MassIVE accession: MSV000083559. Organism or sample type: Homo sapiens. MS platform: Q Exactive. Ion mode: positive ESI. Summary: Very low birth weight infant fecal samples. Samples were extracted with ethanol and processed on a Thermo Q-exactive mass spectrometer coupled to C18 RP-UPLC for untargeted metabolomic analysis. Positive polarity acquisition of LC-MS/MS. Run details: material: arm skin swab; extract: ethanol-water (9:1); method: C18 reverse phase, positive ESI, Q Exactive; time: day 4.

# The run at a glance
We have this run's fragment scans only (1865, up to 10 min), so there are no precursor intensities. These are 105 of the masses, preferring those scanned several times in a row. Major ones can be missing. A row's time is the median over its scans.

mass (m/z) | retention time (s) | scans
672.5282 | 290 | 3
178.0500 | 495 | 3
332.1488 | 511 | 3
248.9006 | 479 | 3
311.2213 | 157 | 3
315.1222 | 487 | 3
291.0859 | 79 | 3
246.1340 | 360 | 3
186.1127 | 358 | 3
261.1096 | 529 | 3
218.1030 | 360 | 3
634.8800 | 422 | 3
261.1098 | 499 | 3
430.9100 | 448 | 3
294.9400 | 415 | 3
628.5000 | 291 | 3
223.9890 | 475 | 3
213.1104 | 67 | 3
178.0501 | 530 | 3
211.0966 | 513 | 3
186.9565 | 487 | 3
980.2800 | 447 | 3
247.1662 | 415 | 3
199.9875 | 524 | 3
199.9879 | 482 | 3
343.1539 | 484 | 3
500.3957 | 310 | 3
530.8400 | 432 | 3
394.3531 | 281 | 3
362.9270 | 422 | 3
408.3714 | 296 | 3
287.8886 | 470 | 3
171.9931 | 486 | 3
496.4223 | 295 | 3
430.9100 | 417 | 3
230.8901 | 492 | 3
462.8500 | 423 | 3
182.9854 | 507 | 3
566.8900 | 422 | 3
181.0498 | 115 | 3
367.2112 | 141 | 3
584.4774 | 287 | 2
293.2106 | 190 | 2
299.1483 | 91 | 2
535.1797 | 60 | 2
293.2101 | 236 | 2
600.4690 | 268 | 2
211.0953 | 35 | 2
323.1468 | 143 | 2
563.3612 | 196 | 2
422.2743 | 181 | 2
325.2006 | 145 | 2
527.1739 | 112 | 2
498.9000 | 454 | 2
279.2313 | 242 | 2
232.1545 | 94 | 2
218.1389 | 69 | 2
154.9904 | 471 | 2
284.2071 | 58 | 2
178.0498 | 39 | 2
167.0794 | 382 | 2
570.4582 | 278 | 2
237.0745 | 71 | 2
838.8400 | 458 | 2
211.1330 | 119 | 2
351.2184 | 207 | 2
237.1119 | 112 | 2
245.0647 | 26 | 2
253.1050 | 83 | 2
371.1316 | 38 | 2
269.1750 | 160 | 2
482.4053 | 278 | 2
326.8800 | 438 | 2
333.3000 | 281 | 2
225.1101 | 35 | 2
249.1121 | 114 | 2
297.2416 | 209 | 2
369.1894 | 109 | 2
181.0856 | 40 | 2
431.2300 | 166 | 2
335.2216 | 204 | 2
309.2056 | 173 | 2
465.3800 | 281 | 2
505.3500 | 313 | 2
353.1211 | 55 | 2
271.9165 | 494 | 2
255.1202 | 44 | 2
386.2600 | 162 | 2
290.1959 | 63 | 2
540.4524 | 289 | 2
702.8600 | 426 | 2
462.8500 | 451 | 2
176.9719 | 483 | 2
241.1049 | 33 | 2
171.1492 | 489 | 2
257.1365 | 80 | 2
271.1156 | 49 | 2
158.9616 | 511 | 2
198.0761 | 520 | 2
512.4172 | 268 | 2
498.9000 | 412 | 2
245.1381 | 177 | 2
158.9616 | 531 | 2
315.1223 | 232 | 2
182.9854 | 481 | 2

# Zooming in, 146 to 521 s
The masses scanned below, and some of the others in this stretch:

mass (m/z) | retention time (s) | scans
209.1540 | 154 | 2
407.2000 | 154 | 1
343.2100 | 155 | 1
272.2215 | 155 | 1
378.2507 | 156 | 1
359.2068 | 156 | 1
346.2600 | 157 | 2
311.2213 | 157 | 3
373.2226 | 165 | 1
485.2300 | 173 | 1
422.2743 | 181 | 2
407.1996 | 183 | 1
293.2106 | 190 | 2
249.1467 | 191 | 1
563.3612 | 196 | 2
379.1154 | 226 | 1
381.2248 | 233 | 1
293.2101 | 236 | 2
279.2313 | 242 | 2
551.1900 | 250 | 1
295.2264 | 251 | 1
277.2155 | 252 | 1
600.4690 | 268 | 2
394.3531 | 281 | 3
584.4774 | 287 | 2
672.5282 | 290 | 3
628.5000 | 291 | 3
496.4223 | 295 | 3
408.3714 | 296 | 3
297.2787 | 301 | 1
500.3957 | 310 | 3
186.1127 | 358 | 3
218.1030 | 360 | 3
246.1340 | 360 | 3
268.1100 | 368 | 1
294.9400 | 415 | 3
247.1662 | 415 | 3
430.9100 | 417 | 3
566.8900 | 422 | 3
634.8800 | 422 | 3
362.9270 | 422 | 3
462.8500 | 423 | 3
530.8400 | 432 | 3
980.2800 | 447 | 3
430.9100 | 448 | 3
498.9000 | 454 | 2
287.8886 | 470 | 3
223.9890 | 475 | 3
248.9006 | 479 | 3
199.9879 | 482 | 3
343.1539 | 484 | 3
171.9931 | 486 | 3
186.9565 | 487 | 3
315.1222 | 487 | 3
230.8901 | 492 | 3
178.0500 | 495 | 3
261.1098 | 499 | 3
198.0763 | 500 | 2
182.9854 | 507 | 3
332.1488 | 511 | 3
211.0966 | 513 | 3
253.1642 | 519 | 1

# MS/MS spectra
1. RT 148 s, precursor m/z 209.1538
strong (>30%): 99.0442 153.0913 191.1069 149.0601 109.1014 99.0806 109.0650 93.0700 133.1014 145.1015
C13H21O2+; most likely C13H20O2 as [M+H]+. No structure assigned. Confidence 0.87.
Structure candidates for C13H20O2 [M+H]+, most likely first: 0.08 CC(=O)C=CC12OC1(C)CCCC2(C)C; 0.04 3,3,5-trimethyl-4-[(E)-3-oxobut-1-enyl]cyclohexan-1-one, CC(=O)C=CC1C(C)CC(=O)CC1(C)C; 0.88 something else
Peak formulas, by exact mass: m/z 93.0700 C7H9+ (loss of C6H12O2); m/z 99.0442 C5H7O2+ (loss of C8H14); m/z 99.0806 C6H11O+ (loss of C7H10O); m/z 109.0650 C7H9O+ (loss of C6H12O); m/z 109.1014 C8H13+ (loss of C5H8O2); m/z 133.1014 C10H13+ (loss of C3H8O2); m/z 145.1015 C11H13+; m/z 153.0913 C9H13O2+ (loss of C4H8)

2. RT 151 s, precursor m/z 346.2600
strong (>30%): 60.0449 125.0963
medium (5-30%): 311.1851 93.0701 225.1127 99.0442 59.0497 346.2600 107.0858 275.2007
Ion formula probably C18H36NO5+. This scan alone may not settle the call. Confidence 0.78.
Peak formulas, by exact mass: m/z 59.0497 C3H7O+; m/z 93.0701 C7H9+; m/z 99.0442 C5H7O2+; m/z 107.0858 C8H11+; m/z 125.0963 C8H13O+; m/z 275.2007 C18H27O2+; m/z 346.2600 C18H36NO5+ precursor

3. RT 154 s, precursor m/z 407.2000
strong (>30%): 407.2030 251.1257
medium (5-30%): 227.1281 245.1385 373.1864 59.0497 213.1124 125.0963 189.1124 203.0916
Fragments with one fitting formula: 59.0497 C3H7O+.

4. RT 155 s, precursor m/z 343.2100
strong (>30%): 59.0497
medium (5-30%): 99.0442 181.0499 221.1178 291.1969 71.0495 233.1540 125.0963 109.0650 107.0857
Ion formula probably C18H31O6+. Confidence 0.78.
Peak formulas, by exact mass: m/z 59.0497 C3H7O+; m/z 71.0495 C4H7O+; m/z 99.0442 C5H7O2+; m/z 107.0857 C8H11+; m/z 109.0650 C7H9O+; m/z 125.0963 C8H13O+; m/z 181.0499 C9H9O4+; m/z 233.1540 C15H21O2+

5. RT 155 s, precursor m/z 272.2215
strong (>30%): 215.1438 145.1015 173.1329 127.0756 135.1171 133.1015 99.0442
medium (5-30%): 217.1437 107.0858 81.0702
Ion formula probably C15H30NO3+. Confidence 0.65.
Peak formulas, by exact mass: m/z 81.0702 C6H9+ (loss of C9H21NO3); m/z 99.0442 C5H7O2+ (loss of C10H23NO); m/z 107.0858 C8H11+; m/z 127.0756 C7H11O2+ (loss of C8H19NO); m/z 133.1015 C10H13+; m/z 135.1171 C10H15+; m/z 145.1015 C11H13+; m/z 173.1329 C13H17+

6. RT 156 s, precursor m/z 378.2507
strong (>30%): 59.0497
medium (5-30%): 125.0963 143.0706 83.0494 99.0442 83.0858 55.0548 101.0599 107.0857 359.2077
C18H36NO7+; most likely C18H32O7 as [M+NH4]+. No structure assigned. Confidence 0.87.
Peak formulas, by exact mass: m/z 55.0548 C4H7+; m/z 59.0497 C3H7O+; m/z 83.0494 C5H7O+; m/z 83.0858 C6H11+; m/z 99.0442 C5H7O2+; m/z 101.0599 C5H9O2+; m/z 107.0857 C8H11+; m/z 125.0963 C8H13O+; m/z 143.0706 C7H11O3+

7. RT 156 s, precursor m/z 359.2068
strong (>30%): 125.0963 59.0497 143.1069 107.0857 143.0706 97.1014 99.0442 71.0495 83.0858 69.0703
C18H31O7+; most likely C18H30O7 as [M+H]+. No structure assigned. Confidence 0.81.
Peak formulas, by exact mass: m/z 59.0497 C3H7O+; m/z 69.0703 C5H9+; m/z 71.0495 C4H7O+; m/z 83.0858 C6H11+; m/z 97.1014 C7H13+; m/z 99.0442 C5H7O2+; m/z 107.0857 C8H11+; m/z 125.0963 C8H13O+; m/z 143.0706 C7H11O3+; m/z 143.1069 C8H15O2+

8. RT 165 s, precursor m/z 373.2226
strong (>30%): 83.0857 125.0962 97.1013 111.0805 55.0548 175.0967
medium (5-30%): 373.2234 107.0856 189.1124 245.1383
Ion formula probably C19H33O7+. Confidence 0.88.
Peak formulas, by exact mass: m/z 55.0548 C4H7+; m/z 83.0857 C6H11+; m/z 97.1013 C7H13+; m/z 107.0856 C8H11+; m/z 111.0805 C7H11O+; m/z 125.0962 C8H13O+; m/z 175.0967 C8H15O4+ (loss of C11H18O3); m/z 189.1124 C9H17O4+ (loss of C10H16O3); m/z 245.1383 C12H21O5+ (loss of C7H12O2); m/z 373.2234 C19H33O7+ precursor

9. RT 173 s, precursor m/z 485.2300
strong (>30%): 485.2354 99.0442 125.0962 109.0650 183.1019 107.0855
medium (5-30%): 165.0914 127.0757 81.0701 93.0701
Candidate ion formulas, none certain: C24H38O8P+ 0.37. Fragments with one fitting formula: 107.0855 C8H11+, 93.0701 C7H9+, 81.0701 C6H9+.

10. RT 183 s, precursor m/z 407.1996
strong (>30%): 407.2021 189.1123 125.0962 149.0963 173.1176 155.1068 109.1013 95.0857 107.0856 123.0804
Fragments with one fitting formula: 109.1013 C8H13+, 107.0856 C8H11+, 95.0857 C7H11+.

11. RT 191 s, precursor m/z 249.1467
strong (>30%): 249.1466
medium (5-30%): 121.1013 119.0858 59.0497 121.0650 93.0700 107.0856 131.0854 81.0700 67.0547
Composition C13H22NaO3+; not identified further. This ion alone may not settle the call. Confidence 0.91.
Peak formulas, by exact mass: m/z 59.0497 C3H7O+ (loss of C10H15NaO2); m/z 67.0547 C5H7+ (loss of C8H15NaO3); m/z 81.0700 C6H9+ (loss of C7H13NaO3); m/z 93.0700 C7H9+ (loss of C6H13NaO3); m/z 107.0856 C8H11+ (loss of C5H11NaO3); m/z 119.0858 C9H11+; m/z 121.0650 C8H9O+; m/z 121.1013 C9H13+ (loss of C4H9NaO3); m/z 131.0854 C10H11+; m/z 249.1466 C13H22NaO3+ precursor

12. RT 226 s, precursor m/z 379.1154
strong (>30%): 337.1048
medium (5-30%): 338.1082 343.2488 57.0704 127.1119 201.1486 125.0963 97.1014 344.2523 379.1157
C20H20NaO6+; most likely C20H20O6 as [M+Na]+. No structure assigned. Confidence 0.93.
Peak formulas, by exact mass: m/z 57.0704 C4H9+; m/z 97.1014 C7H13+; m/z 125.0963 C8H13O+; m/z 127.1119 C8H15O+; m/z 337.1048 C18H18NaO5+ (loss of C2H2O); m/z 379.1157 C20H20NaO6+ precursor

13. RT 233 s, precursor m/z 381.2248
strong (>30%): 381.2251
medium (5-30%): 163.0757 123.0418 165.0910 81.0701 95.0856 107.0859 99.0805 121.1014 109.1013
Composition C19H34NaO6+; not identified further. This ion alone may not settle the call. Confidence 0.92.
Peak formulas, by exact mass: m/z 81.0701 C6H9+; m/z 95.0856 C7H11+; m/z 99.0805 C6H11O+; m/z 107.0859 C8H11+; m/z 109.1013 C8H13+; m/z 121.1014 C9H13+; m/z 123.0418 C5H8NaO2+; m/z 163.0757 C10H11O2+; m/z 165.0910 C10H13O2+; m/z 381.2251 C19H34NaO6+ precursor

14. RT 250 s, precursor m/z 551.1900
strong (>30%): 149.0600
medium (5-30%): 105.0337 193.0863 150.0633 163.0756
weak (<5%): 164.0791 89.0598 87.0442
Composition C30H31O10+; not identified further. Confidence 0.99.
Peak formulas, by exact mass: m/z 87.0442 C4H7O2+; m/z 89.0598 C4H9O2+; m/z 105.0337 C7H5O+; m/z 149.0600 C9H9O2+; m/z 163.0756 C10H11O2+; m/z 193.0863 C11H13O3+

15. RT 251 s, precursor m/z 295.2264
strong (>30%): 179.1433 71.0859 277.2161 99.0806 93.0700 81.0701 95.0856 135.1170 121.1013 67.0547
C18H30O3, seen as [M+H]+: FA 18:3;O. Only the carbons, unsaturation and extra oxygens of the chain are known.
Peak formulas, by exact mass: m/z 67.0547 C5H7+; m/z 71.0859 C5H11+; m/z 81.0701 C6H9+; m/z 93.0700 C7H9+; m/z 95.0856 C7H11+; m/z 99.0806 C6H11O+ (loss of C12H20O2); m/z 121.1013 C9H13+ (loss of C9H18O3); m/z 135.1170 C10H15+ (loss of C8H16O3); m/z 179.1433 C12H19O+ (loss of C6H12O2); m/z 277.2161 C18H29O2+ (loss of H2O)

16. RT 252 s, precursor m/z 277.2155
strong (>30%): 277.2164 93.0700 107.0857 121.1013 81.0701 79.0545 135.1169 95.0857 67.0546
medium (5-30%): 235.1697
Elutes with scan 15, and together they fit one molecule, C18H30O3, as [M+H]+ there and [M+H-H2O]+ here. Going by this scan only: Composition C16H30NaO2+; not identified further. This ion alone may not settle the call. Confidence 0.95.
Peak formulas, by exact mass: m/z 67.0546 C5H7+; m/z 79.0545 C6H7+; m/z 81.0701 C6H9+ (loss of C10H21NaO2); m/z 93.0700 C7H9+; m/z 95.0857 C7H11+ (loss of C9H19NaO2); m/z 107.0857 C8H11+; m/z 121.1013 C9H13+; m/z 135.1169 C10H15+; m/z 277.2164 C16H30NaO2+ precursor

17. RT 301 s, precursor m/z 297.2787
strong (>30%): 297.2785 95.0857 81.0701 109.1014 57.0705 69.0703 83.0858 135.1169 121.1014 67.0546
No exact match. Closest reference: FA 18:1 ([M+H]+ 283.2632), shifted by +14.0157 (+CH2). 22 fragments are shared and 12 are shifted. That gives C19H36O2 ([M+H]+). Likely change: one more CH2 (methylated form or homolog). Treat the relationship as a lead only.
Peak formulas, by exact mass: m/z 57.0705 C4H9+; m/z 67.0546 C5H7+; m/z 69.0703 C5H9+; m/z 81.0701 C6H9+; m/z 83.0858 C6H11+; m/z 95.0857 C7H11+; m/z 109.1014 C8H13+ (loss of C11H24O2); m/z 121.1014 C9H13+; m/z 135.1169 C10H15+; m/z 297.2785 C19H37O2+ precursor

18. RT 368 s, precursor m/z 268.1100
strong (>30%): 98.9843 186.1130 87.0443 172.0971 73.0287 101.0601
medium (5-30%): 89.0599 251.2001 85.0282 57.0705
Fragments with one fitting formula: 89.0599 C4H9O2+, 87.0443 C4H7O2+, 85.0282 C4H5O2+, 73.0287 C3H5O2+, 57.0705 C4H9+.

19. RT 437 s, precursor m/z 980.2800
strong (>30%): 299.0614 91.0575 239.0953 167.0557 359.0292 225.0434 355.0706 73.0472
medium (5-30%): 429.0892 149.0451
Reads as siloxane background ion. Confidence 0.95.

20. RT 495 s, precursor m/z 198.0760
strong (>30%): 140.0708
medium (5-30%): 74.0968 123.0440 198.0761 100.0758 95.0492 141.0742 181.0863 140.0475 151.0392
C9H12NO4+; most likely C9H11NO4 as [M+H]+. No structure assigned. Confidence 0.80.
Peak formulas, by exact mass: m/z 95.0492 C6H7O+ (loss of C3H5NO3); m/z 100.0758 C5H10NO+ (loss of C4H2O3); m/z 123.0440 C7H7O2+ (loss of C2H5NO2); m/z 140.0708 C7H10NO2+ (loss of C2H2O2); m/z 151.0392 C8H7O3+ (loss of CH5NO); m/z 198.0761 C9H12NO4+ precursor

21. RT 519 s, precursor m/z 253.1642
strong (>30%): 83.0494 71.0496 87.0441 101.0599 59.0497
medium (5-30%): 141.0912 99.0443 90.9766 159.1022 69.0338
C11H25O6+; most likely C11H24O6 as [M+H]+. No structure assigned. Confidence 0.91.
Structure candidates for C11H24O6 [M+H]+, most likely first: 0.15 CC(O)COCC(CO)(CO)COCC(C)O (in silico); 0.85 something else
Peak formulas, by exact mass: m/z 59.0497 C3H7O+ (loss of C8H18O5); m/z 69.0338 C4H5O+; m/z 71.0496 C4H7O+; m/z 83.0494 C5H7O+; m/z 87.0441 C4H7O2+; m/z 99.0443 C5H7O2+; m/z 101.0599 C5H9O2+; m/z 141.0912 C8H13O2+; m/z 159.1022 C8H15O3+

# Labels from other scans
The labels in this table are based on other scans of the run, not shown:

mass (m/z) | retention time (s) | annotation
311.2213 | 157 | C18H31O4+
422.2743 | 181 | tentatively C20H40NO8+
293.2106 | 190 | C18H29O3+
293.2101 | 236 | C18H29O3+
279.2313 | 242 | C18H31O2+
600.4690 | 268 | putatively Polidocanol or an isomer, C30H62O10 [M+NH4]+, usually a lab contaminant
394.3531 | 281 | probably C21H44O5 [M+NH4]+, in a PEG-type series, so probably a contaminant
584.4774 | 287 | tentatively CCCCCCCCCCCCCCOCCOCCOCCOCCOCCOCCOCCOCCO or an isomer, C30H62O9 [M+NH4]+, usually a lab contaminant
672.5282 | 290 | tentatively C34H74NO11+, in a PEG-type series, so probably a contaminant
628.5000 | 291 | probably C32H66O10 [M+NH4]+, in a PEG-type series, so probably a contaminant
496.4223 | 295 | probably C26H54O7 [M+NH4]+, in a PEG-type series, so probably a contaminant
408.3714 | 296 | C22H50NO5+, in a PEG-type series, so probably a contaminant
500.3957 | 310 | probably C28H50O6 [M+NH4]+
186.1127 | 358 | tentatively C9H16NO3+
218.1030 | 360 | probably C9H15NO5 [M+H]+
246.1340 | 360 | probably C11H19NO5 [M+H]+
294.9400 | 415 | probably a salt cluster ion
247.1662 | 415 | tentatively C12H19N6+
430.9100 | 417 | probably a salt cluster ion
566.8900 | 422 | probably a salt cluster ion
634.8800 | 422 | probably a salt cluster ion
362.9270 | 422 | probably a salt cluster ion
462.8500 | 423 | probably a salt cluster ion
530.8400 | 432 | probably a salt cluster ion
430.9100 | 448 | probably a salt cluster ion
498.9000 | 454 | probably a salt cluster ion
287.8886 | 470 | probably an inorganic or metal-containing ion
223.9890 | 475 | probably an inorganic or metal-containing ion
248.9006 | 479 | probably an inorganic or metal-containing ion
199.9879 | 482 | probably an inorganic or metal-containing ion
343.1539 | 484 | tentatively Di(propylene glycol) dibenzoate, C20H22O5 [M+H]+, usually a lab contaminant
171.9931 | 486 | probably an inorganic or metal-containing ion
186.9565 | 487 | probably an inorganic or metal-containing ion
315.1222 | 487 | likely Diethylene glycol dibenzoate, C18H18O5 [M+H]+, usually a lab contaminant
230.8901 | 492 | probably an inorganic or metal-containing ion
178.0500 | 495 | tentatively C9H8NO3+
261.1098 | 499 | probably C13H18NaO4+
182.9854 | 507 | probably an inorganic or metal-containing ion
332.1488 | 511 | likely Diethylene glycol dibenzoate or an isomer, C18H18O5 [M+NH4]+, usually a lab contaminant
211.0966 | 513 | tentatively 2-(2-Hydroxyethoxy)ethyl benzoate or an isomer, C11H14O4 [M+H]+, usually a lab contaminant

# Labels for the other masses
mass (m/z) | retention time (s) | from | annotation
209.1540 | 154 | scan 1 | probably C13H20O2 [M+H]+
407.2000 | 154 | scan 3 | unknown
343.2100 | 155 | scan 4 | tentatively C18H31O6+
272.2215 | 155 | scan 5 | tentatively C15H30NO3+
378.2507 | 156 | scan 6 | probably C18H32O7 [M+NH4]+
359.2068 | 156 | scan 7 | probably C18H30O7 [M+H]+
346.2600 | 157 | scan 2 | tentatively C18H36NO5+
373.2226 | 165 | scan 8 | tentatively C19H33O7+
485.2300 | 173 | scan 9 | unknown
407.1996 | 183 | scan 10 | unknown
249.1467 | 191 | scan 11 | probably C13H22NaO3+
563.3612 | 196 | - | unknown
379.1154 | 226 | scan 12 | probably C20H20O6 [M+Na]+
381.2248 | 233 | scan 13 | probably C19H34NaO6+
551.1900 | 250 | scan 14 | C30H31O10+
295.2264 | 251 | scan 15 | putatively FA 18:3;O, C18H30O3 [M+H]+
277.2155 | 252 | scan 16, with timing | probably C16H30NaO2+, though it may just be [M+H-H2O]+ of the molecule that gives 295.2264 (putatively FA 18:3;O)
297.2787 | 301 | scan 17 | probably C19H36O2 [M+H]+
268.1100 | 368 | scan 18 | unknown
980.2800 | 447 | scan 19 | probably a siloxane background ion
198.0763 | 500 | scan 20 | probably C9H11NO4 [M+H]+
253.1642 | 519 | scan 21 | probably C11H24O6 [M+H]+